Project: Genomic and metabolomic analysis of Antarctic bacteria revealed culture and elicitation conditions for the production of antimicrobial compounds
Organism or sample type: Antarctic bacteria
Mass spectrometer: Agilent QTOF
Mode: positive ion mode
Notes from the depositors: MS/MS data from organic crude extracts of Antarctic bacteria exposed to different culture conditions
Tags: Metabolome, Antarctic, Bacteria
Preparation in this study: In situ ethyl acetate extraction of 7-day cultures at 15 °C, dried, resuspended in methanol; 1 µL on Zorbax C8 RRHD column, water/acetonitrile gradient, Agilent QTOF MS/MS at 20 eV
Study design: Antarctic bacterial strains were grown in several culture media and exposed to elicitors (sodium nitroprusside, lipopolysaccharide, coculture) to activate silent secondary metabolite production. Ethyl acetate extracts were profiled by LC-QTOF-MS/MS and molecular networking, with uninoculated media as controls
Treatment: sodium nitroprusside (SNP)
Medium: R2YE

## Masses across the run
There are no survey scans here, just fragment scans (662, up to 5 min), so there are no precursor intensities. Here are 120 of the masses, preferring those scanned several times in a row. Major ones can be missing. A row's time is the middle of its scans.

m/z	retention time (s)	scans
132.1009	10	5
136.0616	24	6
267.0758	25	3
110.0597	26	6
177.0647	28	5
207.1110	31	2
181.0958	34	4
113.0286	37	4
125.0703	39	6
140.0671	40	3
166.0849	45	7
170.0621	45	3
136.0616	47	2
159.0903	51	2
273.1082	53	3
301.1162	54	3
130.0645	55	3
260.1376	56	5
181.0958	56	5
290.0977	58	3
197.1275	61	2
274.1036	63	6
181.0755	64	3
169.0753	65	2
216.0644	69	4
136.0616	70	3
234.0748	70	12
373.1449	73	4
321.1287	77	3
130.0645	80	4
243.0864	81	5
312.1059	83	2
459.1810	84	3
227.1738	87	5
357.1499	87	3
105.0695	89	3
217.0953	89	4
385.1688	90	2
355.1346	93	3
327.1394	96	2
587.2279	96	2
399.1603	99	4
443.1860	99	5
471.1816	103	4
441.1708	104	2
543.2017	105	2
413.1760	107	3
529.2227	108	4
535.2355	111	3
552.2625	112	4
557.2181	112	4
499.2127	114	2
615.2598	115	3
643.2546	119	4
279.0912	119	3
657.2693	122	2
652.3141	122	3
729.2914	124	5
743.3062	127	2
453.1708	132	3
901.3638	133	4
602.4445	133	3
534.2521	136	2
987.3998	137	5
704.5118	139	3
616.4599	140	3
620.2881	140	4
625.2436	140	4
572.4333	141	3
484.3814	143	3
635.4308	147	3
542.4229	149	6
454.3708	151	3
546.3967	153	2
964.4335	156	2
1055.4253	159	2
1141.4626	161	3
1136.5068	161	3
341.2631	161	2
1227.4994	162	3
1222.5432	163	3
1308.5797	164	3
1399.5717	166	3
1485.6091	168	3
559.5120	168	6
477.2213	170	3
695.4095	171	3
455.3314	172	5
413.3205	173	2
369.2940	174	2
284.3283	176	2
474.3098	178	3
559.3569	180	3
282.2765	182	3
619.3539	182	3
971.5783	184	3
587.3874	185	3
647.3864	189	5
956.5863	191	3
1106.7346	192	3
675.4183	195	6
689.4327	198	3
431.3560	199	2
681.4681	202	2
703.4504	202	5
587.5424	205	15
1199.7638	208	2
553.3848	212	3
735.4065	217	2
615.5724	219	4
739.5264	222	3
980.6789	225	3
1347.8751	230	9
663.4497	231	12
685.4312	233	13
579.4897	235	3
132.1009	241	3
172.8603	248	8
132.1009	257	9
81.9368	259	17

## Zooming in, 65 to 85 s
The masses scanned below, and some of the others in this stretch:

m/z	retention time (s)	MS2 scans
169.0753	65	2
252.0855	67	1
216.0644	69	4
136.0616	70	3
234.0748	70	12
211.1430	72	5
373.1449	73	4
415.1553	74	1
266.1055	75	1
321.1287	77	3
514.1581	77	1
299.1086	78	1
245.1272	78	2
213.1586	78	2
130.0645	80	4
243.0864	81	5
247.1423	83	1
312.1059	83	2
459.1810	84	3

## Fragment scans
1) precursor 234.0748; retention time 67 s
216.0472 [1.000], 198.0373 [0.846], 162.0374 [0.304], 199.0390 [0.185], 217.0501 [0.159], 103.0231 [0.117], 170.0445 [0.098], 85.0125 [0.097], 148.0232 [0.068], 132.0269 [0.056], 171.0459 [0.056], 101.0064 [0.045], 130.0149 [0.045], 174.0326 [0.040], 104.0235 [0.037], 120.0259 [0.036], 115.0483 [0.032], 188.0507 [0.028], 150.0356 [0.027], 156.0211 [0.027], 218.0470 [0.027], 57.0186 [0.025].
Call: Ion formula C12H12NO4+; adduct and structure open. This scan alone may not settle the call. Some main peaks are unassigned, so the spectrum may be mixed.

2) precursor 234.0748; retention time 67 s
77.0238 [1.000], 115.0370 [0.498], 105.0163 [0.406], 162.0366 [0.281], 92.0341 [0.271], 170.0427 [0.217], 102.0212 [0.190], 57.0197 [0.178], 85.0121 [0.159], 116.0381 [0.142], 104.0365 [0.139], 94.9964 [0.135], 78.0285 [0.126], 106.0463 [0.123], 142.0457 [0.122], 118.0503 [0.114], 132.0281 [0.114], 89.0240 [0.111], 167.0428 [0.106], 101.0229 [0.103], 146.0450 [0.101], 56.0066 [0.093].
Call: Ion formula C12H12NO4+; adduct and structure open. This scan alone may not settle the call. Estimated probability 0.98.
Peaks: 170.0427 C7H8NO4+ loss of C5H4; 146.0450 C5H8NO4+ loss of C7H4; 132.0281 C4H6NO4+; 118.0503 C4H8NO3+; 115.0370 C5H7O3+; 105.0163 C3H5O4+; 101.0229 C4H5O3+; 92.0341 C2H6NO3+; 89.0240 C3H5O3+; 77.0238 C2H5O3+

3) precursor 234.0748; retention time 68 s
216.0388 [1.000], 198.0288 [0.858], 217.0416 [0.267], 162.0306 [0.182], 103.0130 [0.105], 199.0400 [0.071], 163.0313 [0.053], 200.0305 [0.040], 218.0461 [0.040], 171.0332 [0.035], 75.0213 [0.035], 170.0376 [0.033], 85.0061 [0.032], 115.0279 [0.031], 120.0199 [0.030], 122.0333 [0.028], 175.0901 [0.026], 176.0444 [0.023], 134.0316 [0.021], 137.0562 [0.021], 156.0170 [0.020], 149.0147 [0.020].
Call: Ion formula C12H12NO4+; adduct and structure open. This scan alone may not settle the call. Estimated probability 0.98.
Peaks: 199.0400 C12H7O3+ loss of H2O + NH3

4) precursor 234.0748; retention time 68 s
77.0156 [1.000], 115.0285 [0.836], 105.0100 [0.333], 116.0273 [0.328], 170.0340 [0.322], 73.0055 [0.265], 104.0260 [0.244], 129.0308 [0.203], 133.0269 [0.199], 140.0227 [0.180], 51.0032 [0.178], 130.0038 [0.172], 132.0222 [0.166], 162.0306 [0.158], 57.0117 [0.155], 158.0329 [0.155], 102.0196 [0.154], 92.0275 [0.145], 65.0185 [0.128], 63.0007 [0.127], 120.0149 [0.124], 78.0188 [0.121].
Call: Ion formula C12H12NO4+; adduct and structure open. This scan alone may not settle the call. Some main peaks are unassigned, so the spectrum may be mixed.

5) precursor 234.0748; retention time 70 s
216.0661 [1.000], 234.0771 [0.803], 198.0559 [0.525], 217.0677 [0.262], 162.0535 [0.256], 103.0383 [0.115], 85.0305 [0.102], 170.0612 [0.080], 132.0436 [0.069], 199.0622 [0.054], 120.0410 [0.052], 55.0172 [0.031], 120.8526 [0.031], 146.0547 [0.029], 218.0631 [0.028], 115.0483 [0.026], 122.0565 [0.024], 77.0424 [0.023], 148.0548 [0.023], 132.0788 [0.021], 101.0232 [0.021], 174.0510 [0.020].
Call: Ion formula probably C12H12NO4+. Estimated probability 0.51.
Peaks: 234.0771 C12H12NO4+ precursor; 216.0661 C12H10NO3+ loss of H2O; 198.0559 C12H8NO2+ loss of 2 H2O; 162.0535 C9H8NO2+ loss of C3H4O2; 132.0436 C8H6NO+; 103.0383 C4H7O3+

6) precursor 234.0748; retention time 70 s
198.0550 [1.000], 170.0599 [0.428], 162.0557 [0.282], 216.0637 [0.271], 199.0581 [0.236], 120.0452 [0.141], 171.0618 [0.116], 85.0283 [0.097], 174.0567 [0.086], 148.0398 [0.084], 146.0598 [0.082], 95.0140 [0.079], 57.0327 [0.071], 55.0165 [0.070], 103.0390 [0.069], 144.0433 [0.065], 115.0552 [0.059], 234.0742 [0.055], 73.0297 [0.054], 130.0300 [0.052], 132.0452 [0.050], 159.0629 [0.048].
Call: Ion formula C12H12NO4+; adduct and structure open. Estimated probability 1.00.
Peaks: 234.0742 C12H12NO4+ precursor; 216.0637 C12H10NO3+ loss of H2O; 198.0550 C12H8NO2+ loss of 2 H2O; 170.0599 C11H8NO+ loss of CH2O2 + H2O; 162.0557 C9H8NO2+ loss of C3H4O2; 148.0398 C8H6NO2+ loss of C4H6O2; 146.0598 C9H8NO+ loss of C3H4O3; 144.0433 C9H6NO+ loss of C3H6O3; 132.0452 C8H6NO+; 120.0452 C7H6NO+; 115.0552 C9H7+; 103.0390 C4H7O3+; 95.0140 C5H3O2+; 85.0283 C4H5O2+; 73.0297 C3H5O2+; 57.0327 C3H5O+; 55.0165 C3H3O+

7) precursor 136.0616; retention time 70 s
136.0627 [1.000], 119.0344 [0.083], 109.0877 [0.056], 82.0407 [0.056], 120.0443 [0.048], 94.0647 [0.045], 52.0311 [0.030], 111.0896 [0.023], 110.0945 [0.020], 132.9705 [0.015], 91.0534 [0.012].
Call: Ion formula C5H6N5+; adduct and structure open. Estimated probability 0.98.
Peaks: 136.0627 C5H6N5+ precursor; 119.0344 C5H3N4+ loss of NH3; 82.0407 C3H4N3+ loss of C2H2N2

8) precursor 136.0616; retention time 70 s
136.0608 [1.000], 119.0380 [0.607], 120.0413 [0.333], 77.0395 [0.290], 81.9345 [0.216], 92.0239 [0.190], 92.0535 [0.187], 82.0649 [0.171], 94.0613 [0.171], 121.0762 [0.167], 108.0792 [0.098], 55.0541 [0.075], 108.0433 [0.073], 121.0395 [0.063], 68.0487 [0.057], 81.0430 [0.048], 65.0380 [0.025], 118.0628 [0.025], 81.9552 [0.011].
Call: Ion formula C5H6N5+; adduct and structure open.

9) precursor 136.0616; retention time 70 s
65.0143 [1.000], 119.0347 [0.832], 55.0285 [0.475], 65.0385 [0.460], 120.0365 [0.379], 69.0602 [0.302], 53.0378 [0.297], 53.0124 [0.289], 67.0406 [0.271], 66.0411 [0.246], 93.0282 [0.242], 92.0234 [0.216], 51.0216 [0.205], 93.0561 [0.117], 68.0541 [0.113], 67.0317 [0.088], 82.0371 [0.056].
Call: Ion formula C5H6N5+; adduct and structure open. Estimated probability 1.00.
Peaks: 119.0347 C5H3N4+ loss of NH3; 92.0234 C4H2N3+ loss of CH4N2; 65.0143 C3HN2+ loss of C2H5N3; 55.0285 C2H3N2+ loss of C3H3N3; 53.0124 C2HN2+ loss of C3H5N3

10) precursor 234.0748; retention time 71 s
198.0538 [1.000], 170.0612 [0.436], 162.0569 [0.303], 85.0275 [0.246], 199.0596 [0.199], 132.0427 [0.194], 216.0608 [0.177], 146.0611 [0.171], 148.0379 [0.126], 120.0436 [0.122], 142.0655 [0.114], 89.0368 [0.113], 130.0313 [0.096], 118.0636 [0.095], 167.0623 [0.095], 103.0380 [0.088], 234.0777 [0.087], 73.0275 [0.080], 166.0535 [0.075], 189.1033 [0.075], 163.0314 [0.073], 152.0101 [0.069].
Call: Ion formula C12H12NO4+; adduct and structure open. Estimated probability 0.93.
Peaks: 234.0777 C12H12NO4+ precursor; 198.0538 C12H8NO2+ loss of 2 H2O; 148.0379 C8H6NO2+ loss of C4H6O2; 146.0611 C9H8NO+ loss of C3H4O3; 142.0655 C10H8N+ loss of C2H4O4; 132.0427 C8H6NO+; 120.0436 C7H6NO+; 118.0636 C8H8N+; 103.0380 C4H7O3+; 89.0368 C7H5+; 85.0275 C4H5O2+; 73.0275 C3H5O2+

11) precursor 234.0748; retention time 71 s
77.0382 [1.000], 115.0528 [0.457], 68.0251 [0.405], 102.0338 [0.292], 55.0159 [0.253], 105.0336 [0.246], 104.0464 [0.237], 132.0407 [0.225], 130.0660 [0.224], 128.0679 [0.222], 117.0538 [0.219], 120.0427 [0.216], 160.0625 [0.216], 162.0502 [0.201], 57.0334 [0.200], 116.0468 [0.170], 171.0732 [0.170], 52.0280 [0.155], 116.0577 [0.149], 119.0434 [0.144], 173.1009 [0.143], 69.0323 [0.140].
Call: C12H12NO4+; most likely C12H11NO4 as [M+H]+. No structure assigned. This scan alone may not settle the call. Estimated probability 0.77.
Peaks: 130.0660 C9H8N+; 120.0427 C7H6NO+; 115.0528 C9H7+; 105.0336 C7H5O+; 102.0338 C7H4N+; 77.0382 C6H5+; 69.0323 C4H5O+; 57.0334 C3H5O+

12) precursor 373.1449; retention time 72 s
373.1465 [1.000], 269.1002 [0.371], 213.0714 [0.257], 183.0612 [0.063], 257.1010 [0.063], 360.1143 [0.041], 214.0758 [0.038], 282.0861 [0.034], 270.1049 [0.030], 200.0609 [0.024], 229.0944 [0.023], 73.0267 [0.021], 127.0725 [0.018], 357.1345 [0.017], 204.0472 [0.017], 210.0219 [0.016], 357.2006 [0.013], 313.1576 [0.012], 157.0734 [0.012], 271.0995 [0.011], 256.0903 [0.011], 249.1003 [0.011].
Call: Ion formula probably C15H26NaO9+. Estimated probability 0.68.
Peaks: 373.1465 C15H26NaO9+ precursor; 213.0714 C8H14NaO5+; 183.0612 C7H12NaO4+; 127.0725 C5H12NaO2+; 73.0267 C3H5O2+
Candidates for C15H26O9 [M+Na]+, with the chance of each: 7% CC(O)CC(=O)OC(C)CC(=O)OC(C)CC(=O)OCC(O)CO; 5% 2,3-bis(3-hydroxybutanoyloxy)propyl 3-hydroxybutanoate, CC(O)CC(=O)OCC(COC(=O)CC(C)O)OC(=O)CC(C)O; 88% something else

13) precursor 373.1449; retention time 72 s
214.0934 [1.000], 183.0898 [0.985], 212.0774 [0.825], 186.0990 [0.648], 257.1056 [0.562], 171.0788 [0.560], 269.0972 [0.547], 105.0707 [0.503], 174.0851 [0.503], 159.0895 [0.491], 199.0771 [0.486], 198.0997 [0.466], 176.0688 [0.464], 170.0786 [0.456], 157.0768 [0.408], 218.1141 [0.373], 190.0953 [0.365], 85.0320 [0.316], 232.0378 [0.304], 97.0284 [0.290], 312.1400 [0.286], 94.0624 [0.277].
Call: Fragments with one fitting formula: 174.0851 C6H12N3O3+. No confident formula. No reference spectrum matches.

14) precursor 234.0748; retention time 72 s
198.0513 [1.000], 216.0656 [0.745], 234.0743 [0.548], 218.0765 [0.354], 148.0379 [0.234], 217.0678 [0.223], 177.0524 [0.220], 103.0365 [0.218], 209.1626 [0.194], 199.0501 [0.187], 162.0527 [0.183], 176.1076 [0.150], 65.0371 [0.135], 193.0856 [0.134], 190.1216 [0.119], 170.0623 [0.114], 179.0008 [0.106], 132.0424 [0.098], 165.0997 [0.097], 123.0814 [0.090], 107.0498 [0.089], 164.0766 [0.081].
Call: Ion formula C12H12NO4+; adduct and structure open. This scan alone may not settle the call.

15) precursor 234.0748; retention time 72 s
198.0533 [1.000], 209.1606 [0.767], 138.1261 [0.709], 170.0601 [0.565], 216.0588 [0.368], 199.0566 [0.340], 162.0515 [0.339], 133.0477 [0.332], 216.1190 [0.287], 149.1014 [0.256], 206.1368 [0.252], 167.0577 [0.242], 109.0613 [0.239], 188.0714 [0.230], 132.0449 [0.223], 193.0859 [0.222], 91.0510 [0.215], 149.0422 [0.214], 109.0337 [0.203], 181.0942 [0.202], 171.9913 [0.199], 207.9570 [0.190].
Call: Ion formula probably C12H12NO4+. Some main peaks are unassigned, so the spectrum may be mixed.

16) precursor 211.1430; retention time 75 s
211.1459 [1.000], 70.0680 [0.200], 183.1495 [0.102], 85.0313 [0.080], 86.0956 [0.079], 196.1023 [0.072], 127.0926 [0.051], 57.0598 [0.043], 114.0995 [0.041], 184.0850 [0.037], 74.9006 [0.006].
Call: Losses from the precursor: CO to 183.1495. Fragments with one fitting formula: 86.0956 C5H12N+. Commonly read as 86.0956 (leucine or isoleucine immonium), though other structures fit. No confident formula. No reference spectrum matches.

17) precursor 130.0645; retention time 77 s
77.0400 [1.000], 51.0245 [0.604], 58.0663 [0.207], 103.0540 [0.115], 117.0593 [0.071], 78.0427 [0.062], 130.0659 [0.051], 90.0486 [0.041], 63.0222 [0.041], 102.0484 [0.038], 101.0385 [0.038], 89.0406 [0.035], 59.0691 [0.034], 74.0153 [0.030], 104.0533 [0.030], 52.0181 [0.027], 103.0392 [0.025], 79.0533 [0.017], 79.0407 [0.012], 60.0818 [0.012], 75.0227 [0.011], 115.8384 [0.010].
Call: Ion formula C9H8N+; adduct and structure open. This scan alone may not settle the call.

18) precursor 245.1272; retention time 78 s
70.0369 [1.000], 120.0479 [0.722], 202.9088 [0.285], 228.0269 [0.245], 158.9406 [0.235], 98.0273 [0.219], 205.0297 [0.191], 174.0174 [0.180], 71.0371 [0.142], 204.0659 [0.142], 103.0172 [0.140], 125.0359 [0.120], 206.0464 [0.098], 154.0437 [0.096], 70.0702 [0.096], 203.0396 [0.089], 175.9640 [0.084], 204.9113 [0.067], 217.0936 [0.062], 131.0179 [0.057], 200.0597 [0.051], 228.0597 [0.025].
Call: Ion formula probably C14H17N2O2+. This scan alone may not settle the call.

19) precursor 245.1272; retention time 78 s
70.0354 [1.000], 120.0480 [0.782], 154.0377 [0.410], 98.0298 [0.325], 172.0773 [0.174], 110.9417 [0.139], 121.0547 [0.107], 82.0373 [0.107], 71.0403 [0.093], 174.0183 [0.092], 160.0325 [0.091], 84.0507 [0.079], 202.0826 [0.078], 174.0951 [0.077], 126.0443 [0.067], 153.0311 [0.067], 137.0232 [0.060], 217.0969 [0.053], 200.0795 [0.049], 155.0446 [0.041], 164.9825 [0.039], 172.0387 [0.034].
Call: Ion formula probably C14H17N2O2+. This scan alone may not settle the call. Some main peaks are unassigned, so the spectrum may be mixed.

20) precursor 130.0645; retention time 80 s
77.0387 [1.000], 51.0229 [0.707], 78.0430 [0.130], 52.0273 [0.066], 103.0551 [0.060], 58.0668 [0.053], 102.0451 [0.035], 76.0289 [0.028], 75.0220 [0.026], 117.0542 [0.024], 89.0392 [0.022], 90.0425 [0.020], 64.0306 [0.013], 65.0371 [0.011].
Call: Ion formula C9H8N+; adduct and structure open. Estimated probability 1.00.
Peaks: 103.0551 C8H7+ loss of HCN; 77.0387 C6H5+ loss of C3H3N; 51.0229 C4H3+ loss of C5H5N

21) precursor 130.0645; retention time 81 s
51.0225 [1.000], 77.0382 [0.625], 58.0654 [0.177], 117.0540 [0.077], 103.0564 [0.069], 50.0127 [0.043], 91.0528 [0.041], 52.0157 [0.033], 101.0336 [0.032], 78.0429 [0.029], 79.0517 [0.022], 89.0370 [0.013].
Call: Ion formula C9H8N+; adduct and structure open. Estimated probability 1.00.
Peaks: 91.0528 C7H7+ loss of C2HN; 77.0382 C6H5+ loss of C3H3N; 51.0225 C4H3+ loss of C5H5N

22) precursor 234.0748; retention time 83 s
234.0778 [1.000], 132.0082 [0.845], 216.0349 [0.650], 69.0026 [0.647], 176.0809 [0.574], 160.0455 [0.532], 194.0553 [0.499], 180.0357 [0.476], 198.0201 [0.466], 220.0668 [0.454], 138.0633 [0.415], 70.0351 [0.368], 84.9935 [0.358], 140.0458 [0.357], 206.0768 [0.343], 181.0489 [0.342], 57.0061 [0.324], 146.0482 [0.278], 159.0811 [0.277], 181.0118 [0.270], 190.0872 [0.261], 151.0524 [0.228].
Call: Ion formula C12H12NO4+; adduct and structure open. This scan alone may not settle the call.

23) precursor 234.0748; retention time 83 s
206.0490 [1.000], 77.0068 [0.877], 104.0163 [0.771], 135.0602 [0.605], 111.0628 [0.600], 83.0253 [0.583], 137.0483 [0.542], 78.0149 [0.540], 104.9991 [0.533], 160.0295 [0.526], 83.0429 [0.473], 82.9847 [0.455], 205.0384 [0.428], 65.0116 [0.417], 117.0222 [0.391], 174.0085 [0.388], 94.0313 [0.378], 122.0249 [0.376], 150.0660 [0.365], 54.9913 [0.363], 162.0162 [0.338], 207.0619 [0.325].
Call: Fragments with one fitting formula: 83.0253 C3H3N2O+. No confident formula. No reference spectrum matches.

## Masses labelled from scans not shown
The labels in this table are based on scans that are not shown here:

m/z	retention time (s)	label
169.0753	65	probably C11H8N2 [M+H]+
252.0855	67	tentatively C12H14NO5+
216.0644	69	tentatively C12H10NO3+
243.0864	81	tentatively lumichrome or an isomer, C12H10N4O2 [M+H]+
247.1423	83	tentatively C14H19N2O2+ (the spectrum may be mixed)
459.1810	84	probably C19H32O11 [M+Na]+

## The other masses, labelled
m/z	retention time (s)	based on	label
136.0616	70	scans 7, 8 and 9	C5H6N5+
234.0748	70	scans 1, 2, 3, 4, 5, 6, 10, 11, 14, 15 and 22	probably C12H11NO4 [M+H]+
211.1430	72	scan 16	unknown
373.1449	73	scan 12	tentatively C15H26NaO9+
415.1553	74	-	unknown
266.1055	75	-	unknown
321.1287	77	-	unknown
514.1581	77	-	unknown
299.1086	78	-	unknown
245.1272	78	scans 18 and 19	tentatively C14H17N2O2+
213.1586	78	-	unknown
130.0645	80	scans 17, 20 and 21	probably C9H8N+
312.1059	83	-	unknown